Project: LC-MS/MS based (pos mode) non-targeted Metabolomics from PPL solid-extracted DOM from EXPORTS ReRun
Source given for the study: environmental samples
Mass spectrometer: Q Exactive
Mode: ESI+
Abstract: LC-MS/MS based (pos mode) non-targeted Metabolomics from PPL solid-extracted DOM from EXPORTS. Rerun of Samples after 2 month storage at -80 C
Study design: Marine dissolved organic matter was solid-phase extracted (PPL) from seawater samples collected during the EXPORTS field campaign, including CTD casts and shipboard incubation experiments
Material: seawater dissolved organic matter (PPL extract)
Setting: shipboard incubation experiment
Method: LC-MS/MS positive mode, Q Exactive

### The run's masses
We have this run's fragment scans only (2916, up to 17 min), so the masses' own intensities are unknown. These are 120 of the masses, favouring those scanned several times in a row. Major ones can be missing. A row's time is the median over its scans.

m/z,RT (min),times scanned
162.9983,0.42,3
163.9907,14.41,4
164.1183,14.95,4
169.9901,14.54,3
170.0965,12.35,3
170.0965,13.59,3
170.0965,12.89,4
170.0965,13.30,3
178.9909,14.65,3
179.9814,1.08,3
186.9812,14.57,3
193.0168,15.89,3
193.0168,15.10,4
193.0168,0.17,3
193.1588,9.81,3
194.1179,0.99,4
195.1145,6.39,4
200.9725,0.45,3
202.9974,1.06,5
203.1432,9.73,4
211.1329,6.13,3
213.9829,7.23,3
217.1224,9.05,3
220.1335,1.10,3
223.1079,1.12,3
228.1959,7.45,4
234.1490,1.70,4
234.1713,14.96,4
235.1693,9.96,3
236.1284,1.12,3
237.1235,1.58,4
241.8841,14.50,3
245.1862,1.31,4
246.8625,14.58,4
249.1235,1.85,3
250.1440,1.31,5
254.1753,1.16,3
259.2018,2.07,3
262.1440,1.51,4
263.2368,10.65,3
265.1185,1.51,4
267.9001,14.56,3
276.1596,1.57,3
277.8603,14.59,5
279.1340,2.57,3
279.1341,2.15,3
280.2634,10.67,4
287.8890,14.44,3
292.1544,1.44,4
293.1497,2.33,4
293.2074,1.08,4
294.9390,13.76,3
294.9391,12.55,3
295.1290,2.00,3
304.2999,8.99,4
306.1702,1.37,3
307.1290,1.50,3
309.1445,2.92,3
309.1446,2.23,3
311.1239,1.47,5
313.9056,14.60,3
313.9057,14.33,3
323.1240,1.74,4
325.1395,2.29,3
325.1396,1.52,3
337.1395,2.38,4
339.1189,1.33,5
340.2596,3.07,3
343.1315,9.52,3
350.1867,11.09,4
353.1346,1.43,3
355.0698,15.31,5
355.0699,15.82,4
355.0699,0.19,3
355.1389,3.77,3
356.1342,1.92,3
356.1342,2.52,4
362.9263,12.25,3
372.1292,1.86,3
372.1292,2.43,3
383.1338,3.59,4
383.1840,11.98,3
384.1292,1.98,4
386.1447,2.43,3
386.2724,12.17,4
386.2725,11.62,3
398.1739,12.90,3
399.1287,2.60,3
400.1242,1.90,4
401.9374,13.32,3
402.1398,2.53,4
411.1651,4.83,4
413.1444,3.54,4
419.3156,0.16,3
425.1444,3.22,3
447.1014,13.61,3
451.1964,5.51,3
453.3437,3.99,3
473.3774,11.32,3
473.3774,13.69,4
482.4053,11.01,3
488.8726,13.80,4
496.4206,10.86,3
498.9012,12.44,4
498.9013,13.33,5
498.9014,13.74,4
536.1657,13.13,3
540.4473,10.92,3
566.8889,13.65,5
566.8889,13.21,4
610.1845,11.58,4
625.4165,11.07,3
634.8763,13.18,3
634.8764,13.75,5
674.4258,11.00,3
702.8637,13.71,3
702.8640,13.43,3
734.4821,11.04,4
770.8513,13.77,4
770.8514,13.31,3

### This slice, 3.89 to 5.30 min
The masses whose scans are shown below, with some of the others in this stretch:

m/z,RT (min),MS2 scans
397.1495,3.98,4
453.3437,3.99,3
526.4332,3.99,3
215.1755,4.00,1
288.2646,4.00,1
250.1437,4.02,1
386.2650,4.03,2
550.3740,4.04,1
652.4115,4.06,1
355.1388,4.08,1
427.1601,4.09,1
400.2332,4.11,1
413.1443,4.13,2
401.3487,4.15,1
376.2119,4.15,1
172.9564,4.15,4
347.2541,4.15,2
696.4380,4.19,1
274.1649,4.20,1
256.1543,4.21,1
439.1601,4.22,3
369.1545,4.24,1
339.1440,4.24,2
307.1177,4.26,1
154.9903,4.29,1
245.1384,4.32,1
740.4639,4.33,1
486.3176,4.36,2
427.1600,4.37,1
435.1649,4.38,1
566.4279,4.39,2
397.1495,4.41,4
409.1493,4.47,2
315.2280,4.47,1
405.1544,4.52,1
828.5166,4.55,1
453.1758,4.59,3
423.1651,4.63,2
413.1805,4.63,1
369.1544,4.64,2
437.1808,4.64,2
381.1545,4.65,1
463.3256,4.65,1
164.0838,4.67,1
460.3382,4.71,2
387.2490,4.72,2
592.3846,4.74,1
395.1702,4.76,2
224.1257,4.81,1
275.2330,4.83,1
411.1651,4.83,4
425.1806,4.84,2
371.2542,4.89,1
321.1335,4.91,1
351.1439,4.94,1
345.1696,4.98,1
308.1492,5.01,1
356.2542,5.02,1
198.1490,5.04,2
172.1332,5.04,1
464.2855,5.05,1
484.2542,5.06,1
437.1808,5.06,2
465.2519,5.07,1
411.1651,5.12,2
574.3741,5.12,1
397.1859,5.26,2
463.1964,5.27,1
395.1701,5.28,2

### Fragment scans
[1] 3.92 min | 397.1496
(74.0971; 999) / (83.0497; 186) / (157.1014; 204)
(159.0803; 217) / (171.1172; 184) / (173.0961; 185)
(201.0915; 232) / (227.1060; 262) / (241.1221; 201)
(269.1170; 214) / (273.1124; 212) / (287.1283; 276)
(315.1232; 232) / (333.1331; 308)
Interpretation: Likely formula C19H24O9 ([M+H]+, ion C19H25O9+).
Annotated peaks: 83.0497 C5H7O+; 157.1014 C12H13+; 159.0803 C11H11O+; 171.1172 C13H15+; 173.0961 C12H13O+; 201.0915 C13H13O2+; 241.1221 C16H17O2+; 273.1124 C16H17O4+; 287.1283 C17H19O4+; 315.1232 C18H19O5+

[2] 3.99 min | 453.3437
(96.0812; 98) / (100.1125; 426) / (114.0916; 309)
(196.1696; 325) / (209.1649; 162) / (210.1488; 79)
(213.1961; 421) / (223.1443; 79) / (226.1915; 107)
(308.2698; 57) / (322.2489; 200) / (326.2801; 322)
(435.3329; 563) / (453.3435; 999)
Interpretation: Likely formula C24H44N4O4 ([M+H]+, ion C24H45N4O4+). Likely class: Lactams.
Candidates for C24H44N4O4 [M+H]+, with the chance of each: 0.09 O=C1CCCCCNC(=O)CCCCCNC(=O)CCCCC(=O)NCCCCCCN1 (in silico); 0.08 O=C1CCCCC(=O)NCCCCCCNC(=O)CCCCC(=O)NCCCCCCN1; 0.06 O=C1CCCCCNC(=O)CCCCCNC(=O)CCCCCNC(=O)CCCCCN1; 0.77 not listed
Annotated peaks: 96.0812 C6H10N+; 100.1125 C6H14N+; 114.0916 C6H12NO+; 196.1696 C12H22NO+; 209.1649 C12H21N2O+; 210.1488 C12H20NO2+; 213.1961 C12H25N2O+; 223.1443 C12H19N2O2+; 226.1915 C12H24N3O+; 308.2698 C18H34N3O+; 453.3435 C24H45N4O4+ precursor

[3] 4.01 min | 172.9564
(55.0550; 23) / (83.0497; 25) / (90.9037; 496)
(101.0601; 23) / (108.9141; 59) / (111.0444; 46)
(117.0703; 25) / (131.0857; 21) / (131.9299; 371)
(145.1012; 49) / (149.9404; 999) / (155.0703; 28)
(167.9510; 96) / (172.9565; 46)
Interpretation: Likely inorganic or metal-containing ion.

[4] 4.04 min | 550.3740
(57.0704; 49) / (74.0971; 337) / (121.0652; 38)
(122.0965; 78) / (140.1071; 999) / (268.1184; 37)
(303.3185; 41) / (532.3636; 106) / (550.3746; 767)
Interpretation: Likely formula C31H51NO7 ([M+H]+, ion C31H52NO7+).
Annotated peaks: 57.0704 C4H9+; 74.0971 C4H12N+; 122.0965 C8H12N+; 140.1071 C8H14NO+; 532.3636 C31H50NO6+; 550.3746 C31H52NO7+ precursor

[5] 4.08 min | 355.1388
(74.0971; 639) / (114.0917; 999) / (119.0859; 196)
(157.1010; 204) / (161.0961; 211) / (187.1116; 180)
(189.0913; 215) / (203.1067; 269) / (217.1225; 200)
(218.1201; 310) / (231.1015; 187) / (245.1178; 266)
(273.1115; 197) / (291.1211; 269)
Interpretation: Likely formula C17H22O8 ([M+H]+, ion C17H23O8+).
Annotated peaks: 119.0859 C9H11+; 157.1010 C12H13+; 161.0961 C11H13O+; 187.1116 C13H15O+; 189.0913 C12H13O2+; 203.1067 C13H15O2+; 217.1225 C14H17O2+; 231.1015 C14H15O3+; 245.1178 C15H17O3+

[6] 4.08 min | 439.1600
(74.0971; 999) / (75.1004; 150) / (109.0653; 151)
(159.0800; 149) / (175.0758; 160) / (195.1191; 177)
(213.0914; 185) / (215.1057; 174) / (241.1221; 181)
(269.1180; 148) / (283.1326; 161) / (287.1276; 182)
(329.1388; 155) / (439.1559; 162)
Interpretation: Best ion formula, uncertain: C21H27O10+.
Annotated peaks: 109.0653 C7H9O+; 159.0800 C11H11O+; 175.0758 C11H11O2+; 213.0914 C14H13O2+; 241.1221 C16H17O2+; 269.1180 C17H17O3+; 329.1388 C19H21O5+

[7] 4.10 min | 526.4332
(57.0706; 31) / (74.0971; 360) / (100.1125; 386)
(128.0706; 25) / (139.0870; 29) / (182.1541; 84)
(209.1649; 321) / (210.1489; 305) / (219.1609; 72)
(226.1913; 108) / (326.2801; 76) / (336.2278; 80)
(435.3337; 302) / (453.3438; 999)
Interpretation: Small ions: 100.1125 C6H14N+, 74.0971 C4H12N+.

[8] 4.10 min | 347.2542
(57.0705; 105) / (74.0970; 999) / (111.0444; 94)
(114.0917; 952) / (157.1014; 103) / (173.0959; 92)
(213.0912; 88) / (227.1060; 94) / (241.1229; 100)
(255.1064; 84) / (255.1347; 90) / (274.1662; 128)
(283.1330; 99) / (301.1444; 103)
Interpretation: Likely formula C17H31NO5 ([M+NH4]+, ion C17H35N2O5+). A better scan would help confirm this.
Annotated peaks: 57.0705 C4H9+; 74.0970 C4H12N+; 111.0444 C6H7O2+; 114.0917 C6H12NO+; 157.1014 C12H13+; 173.0959 C12H13O+; 274.1662 C13H24NO5+

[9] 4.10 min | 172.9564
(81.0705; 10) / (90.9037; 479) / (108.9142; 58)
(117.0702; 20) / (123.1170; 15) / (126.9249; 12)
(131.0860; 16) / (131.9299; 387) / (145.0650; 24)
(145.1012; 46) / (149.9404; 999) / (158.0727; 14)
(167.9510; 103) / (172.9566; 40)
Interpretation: Likely inorganic or metal-containing ion.

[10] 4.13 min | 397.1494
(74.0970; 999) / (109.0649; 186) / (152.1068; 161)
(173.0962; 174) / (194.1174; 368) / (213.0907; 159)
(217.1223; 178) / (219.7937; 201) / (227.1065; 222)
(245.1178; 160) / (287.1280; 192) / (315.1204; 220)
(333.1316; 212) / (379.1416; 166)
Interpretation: Likely formula C19H24O9 ([M+H]+, ion C19H25O9+). A better scan would help confirm this.
Annotated peaks: 109.0649 C7H9O+; 173.0962 C12H13O+; 213.0907 C14H13O2+; 217.1223 C14H17O2+; 227.1065 C15H15O2+; 245.1178 C15H17O3+; 287.1280 C17H19O4+

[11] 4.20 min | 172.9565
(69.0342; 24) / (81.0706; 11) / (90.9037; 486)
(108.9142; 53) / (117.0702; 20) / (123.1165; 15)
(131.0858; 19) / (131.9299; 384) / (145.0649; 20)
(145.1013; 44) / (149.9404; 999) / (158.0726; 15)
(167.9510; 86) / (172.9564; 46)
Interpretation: Likely inorganic or metal-containing ion.

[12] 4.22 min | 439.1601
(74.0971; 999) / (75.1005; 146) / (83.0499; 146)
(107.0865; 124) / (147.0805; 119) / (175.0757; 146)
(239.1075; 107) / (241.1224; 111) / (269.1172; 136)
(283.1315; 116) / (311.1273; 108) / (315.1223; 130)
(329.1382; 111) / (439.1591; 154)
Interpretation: Best ion formula, uncertain: C21H27O10+.

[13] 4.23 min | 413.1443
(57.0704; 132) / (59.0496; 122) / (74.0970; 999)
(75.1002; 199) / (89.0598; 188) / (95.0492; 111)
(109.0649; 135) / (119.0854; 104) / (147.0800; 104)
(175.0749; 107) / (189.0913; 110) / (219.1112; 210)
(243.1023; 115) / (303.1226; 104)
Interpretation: Composition C19H25O10+; not identified further. A better scan would help confirm this.

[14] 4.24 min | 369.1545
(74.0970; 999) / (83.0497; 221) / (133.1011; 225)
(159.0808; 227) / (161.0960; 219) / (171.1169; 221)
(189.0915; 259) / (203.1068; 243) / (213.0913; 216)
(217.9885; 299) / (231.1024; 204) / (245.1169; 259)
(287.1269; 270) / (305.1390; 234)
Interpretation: Likely formula C18H24O8 ([M+H]+, ion C18H25O8+).
Annotated peaks: 83.0497 C5H7O+; 133.1011 C10H13+; 159.0808 C11H11O+; 161.0960 C11H13O+; 171.1169 C13H15+; 189.0915 C12H13O2+; 203.1068 C13H15O2+; 231.1024 C14H15O3+; 305.1390 C17H21O5+

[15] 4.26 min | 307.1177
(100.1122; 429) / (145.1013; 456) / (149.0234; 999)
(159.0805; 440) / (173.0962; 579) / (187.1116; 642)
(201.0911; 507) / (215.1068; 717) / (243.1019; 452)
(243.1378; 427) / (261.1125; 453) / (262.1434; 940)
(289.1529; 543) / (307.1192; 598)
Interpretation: Likely formula C16H18O6 ([M+H]+, ion C16H19O6+).
Annotated peaks: 145.1013 C11H13+; 149.0234 C8H5O3+; 159.0805 C11H11O+; 173.0962 C12H13O+; 187.1116 C13H15O+; 201.0911 C13H13O2+; 215.1068 C14H15O2+; 243.1019 C15H15O3+; 261.1125 C15H17O4+; 307.1192 C16H19O6+ precursor

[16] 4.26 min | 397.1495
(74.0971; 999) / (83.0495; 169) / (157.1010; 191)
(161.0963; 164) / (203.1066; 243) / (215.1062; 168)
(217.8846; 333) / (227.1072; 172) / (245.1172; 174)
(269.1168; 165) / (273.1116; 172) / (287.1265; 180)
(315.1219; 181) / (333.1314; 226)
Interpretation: Likely formula C19H24O9 ([M+H]+, ion C19H25O9+).
Annotated peaks: 83.0495 C5H7O+; 157.1010 C12H13+; 161.0963 C11H13O+; 203.1066 C13H15O2+; 227.1072 C15H15O2+; 245.1172 C15H17O3+

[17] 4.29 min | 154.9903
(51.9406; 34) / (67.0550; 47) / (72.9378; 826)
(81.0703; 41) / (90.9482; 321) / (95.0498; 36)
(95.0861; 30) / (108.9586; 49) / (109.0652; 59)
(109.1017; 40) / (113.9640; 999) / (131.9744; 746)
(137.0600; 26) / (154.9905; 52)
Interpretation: Likely inorganic or metal-containing ion.

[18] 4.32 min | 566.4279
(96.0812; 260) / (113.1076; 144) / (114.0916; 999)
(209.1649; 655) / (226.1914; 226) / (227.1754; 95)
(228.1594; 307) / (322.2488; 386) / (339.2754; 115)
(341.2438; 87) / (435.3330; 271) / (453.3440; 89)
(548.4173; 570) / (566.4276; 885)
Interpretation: Tentatively O=C1CCCCCNC(=O)CCCCCNC(=O)CCCCCNC(=O)CCCCCNC(=O)CCCCCN1 (C30H55N5O5, [M+H]+).
Candidates for C30H55N5O5 [M+H]+, with the chance of each: 0.58 O=C1CCCCCNC(=O)CCCCCNC(=O)CCCCCNC(=O)CCCCCNC(=O)CCCCCN1; 0.42 not listed
Annotated peaks: 96.0812 C6H10N+; 113.1076 C6H13N2+; 114.0916 C6H12NO+; 209.1649 C12H21N2O+; 226.1914 C12H24N3O+; 227.1754 C12H23N2O2+; 228.1594 C12H22NO3+; 341.2438 C18H33N2O4+; 453.3440 C24H45N4O4+; 548.4173 C30H54N5O4+; 566.4276 C30H56N5O5+ precursor

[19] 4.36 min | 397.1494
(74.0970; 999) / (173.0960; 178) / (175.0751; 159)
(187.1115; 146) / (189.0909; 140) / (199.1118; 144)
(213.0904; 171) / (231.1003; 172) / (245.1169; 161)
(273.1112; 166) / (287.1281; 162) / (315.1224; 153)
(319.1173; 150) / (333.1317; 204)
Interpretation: Likely formula C19H24O9 ([M+H]+, ion C19H25O9+).

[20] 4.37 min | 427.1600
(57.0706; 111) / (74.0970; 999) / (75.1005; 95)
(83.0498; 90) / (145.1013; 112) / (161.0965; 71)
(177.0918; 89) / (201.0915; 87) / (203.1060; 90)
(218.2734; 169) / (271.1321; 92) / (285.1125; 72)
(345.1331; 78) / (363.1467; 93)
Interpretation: Composition C20H27O10+; not identified further. This ion alone may not settle the call. Some main peaks are unassigned, so the spectrum may be mixed.

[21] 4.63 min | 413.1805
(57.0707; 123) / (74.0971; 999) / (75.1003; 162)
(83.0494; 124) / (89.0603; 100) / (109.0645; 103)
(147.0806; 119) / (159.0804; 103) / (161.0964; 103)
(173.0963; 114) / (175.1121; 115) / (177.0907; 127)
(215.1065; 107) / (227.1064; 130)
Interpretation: Best ion formula, uncertain: C20H29O9+. This ion alone may not settle the call.
Annotated peaks: 57.0707 C4H9+; 83.0494 C5H7O+; 89.0603 C4H9O2+; 109.0645 C7H9O+; 147.0806 C10H11O+; 159.0804 C11H11O+; 161.0964 C11H13O+; 173.0963 C12H13O+; 175.1121 C12H15O+; 177.0907 C11H13O2+; 215.1065 C14H15O2+; 227.1064 C15H15O2+

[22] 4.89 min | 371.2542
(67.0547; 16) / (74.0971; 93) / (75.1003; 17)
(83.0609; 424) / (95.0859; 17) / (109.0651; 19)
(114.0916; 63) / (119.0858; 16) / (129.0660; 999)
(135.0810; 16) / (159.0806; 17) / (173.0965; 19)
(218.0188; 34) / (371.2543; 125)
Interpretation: Best ion formula, uncertain: C19H35N2O5+.
Annotated peaks: 74.0971 C4H12N+; 83.0609 C4H7N2+; 114.0916 C6H12NO+; 129.0660 C5H9N2O2+; 371.2543 C19H35N2O5+ precursor

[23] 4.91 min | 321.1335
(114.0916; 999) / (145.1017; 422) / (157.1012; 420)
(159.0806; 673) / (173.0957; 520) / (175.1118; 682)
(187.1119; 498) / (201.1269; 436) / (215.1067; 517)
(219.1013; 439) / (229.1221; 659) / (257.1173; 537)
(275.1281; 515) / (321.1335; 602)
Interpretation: Likely formula C17H20O6 ([M+H]+, ion C17H21O6+).
Candidates for C17H20O6 [M+H]+, with the chance of each: 0.07 CC1(C)CC2(O)C(=O)OC3OC45CCCC46C(CC1C326)OC5=O; 0.05 CC(C)(C)C12CC3OC(=O)C4(CCCC34C13COC(=O)C3=O)O2; 0.03 Oidiolactone I, COC(=O)C=C1C2(C)CCCC3(C)C(=O)OC(C32)C2OC12C=O; 0.85 not listed
Annotated peaks: 145.1017 C11H13+; 157.1012 C12H13+; 159.0806 C11H11O+; 173.0957 C12H13O+; 175.1118 C12H15O+; 187.1119 C13H15O+; 215.1067 C14H15O2+; 219.1013 C13H15O3+; 229.1221 C15H17O2+; 257.1173 C16H17O3+; 275.1281 C16H19O4+; 321.1335 C17H21O6+ precursor

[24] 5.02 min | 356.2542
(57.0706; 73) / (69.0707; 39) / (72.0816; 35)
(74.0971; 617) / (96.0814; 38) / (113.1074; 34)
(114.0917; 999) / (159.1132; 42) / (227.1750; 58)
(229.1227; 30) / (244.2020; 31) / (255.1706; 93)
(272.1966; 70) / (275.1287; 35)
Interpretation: Likely formula C18H33N3O4 ([M+H]+, ion C18H34N3O4+).
Annotated peaks: 57.0706 C4H9+; 74.0971 C4H12N+; 114.0917 C6H12NO+; 159.1132 C7H15N2O2+; 255.1706 C13H23N2O3+

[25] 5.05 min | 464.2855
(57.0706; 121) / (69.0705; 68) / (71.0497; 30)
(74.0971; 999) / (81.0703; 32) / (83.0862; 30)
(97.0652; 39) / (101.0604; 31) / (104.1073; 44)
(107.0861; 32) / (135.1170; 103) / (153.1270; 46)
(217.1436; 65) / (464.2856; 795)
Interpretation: Formula candidates: C22H42NO9+, score 0.67. If C22H42NO9+: fragment formulas: 217.1436 C11H21O4+, 153.1270 C10H17O+, 135.1170 C10H15+, 69.0705 C5H9+, 57.0706 C4H9+.

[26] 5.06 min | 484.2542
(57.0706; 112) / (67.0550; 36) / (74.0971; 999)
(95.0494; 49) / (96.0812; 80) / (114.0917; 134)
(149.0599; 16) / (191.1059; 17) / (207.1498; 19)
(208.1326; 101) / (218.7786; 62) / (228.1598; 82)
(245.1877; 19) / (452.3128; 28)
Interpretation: Small ions: 114.0917 C6H12NO+, 96.0812 C6H10N+, 74.0971 C4H12N+.

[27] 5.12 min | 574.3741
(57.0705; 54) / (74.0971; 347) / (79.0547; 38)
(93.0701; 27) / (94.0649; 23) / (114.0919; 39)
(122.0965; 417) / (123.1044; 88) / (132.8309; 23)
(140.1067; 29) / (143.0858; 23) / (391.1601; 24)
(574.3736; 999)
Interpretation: Best ion formula, uncertain: C33H52NO7+. This ion alone may not settle the call.
Annotated peaks: 57.0705 C4H9+; 74.0971 C4H12N+; 79.0547 C6H7+; 93.0701 C7H9+; 94.0649 C6H8N+; 114.0919 C6H12NO+; 122.0965 C8H12N+; 140.1067 C8H14NO+; 143.0858 C11H11+; 574.3736 C33H52NO7+ precursor

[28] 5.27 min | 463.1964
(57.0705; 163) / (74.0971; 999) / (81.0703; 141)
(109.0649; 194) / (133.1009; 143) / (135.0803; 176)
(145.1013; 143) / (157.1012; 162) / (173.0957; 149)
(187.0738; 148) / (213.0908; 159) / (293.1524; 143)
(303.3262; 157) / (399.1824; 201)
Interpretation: Best ion formula, uncertain: C24H31O9+. A better scan would help confirm this.
Annotated peaks: 57.0705 C4H9+; 81.0703 C6H9+; 109.0649 C7H9O+; 133.1009 C10H13+; 135.0803 C9H11O+; 145.1013 C11H13+; 157.1012 C12H13+; 173.0957 C12H13O+; 213.0908 C14H13O2+; 399.1824 C23H27O6+

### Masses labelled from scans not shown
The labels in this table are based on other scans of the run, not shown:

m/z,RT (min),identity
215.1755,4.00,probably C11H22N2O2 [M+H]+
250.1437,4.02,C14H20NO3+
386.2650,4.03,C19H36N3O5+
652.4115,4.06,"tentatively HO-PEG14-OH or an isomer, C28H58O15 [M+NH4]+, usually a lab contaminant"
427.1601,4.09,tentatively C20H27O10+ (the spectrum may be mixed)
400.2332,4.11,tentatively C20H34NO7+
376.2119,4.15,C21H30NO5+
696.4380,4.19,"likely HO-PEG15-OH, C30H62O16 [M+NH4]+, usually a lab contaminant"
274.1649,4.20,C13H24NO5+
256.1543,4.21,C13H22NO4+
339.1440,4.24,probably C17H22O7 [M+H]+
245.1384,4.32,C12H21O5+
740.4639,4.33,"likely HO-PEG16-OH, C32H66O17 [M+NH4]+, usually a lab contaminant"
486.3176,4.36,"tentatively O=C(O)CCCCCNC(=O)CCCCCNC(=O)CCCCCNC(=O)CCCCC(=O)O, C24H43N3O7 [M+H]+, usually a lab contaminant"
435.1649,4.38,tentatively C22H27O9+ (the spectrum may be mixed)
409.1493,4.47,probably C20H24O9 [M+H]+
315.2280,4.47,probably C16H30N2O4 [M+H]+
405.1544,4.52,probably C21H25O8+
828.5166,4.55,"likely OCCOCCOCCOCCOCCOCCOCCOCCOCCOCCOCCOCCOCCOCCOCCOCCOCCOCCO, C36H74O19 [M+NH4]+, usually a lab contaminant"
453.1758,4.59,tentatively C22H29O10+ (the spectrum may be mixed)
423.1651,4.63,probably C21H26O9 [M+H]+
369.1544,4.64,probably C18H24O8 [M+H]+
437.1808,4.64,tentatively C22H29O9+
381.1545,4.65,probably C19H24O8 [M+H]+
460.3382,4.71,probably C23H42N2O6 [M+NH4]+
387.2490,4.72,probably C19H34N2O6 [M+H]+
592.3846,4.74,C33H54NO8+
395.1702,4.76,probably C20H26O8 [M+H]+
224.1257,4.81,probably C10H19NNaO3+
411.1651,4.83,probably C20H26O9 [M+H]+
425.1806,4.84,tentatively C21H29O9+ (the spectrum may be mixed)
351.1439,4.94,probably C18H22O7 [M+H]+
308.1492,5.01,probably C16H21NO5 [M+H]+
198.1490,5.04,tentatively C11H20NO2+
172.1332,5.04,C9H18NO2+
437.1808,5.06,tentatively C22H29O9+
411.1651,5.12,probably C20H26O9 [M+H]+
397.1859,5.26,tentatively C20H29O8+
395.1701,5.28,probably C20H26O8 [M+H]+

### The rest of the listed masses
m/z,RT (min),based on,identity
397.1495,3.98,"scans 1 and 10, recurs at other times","probably C19H24O9 [M+H]+ (perhaps background, or a peak's tail)"
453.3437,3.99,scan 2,probably C24H44N4O4 [M+H]+
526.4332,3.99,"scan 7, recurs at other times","unassigned (perhaps background, or a peak's tail)"
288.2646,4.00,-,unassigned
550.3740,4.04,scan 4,probably C31H51NO7 [M+H]+
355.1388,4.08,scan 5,probably C17H22O8 [M+H]+
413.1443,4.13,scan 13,probably C19H25O10+
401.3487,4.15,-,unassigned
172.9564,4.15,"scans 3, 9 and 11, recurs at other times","probably an inorganic or metal-containing ion (perhaps background, or a peak's tail)"
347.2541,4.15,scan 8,probably C17H31NO5 [M+NH4]+
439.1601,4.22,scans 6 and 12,tentatively C21H27O10+
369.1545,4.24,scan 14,probably C18H24O8 [M+H]+
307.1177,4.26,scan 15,probably C16H18O6 [M+H]+
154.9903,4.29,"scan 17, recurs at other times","probably an inorganic or metal-containing ion (perhaps background, or a peak's tail)"
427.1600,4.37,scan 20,probably C20H27O10+ (the spectrum may be mixed)
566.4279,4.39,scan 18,"tentatively O=C1CCCCCNC(=O)CCCCCNC(=O)CCCCCNC(=O)CCCCCNC(=O)CCCCCN1, C30H55N5O5 [M+H]+, usually a lab contaminant"
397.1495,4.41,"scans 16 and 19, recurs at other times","probably C19H24O9 [M+H]+ (perhaps background, or a peak's tail)"
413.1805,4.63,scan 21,tentatively C20H29O9+
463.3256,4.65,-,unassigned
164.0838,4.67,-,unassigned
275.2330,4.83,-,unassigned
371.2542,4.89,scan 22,tentatively C19H35N2O5+
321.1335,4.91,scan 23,probably C17H20O6 [M+H]+
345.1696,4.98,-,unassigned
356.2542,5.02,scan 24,probably C18H33N3O4 [M+H]+
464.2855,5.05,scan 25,unassigned
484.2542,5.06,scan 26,unassigned
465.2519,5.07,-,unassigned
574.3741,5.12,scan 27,tentatively C33H52NO7+
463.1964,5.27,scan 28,tentatively C24H31O9+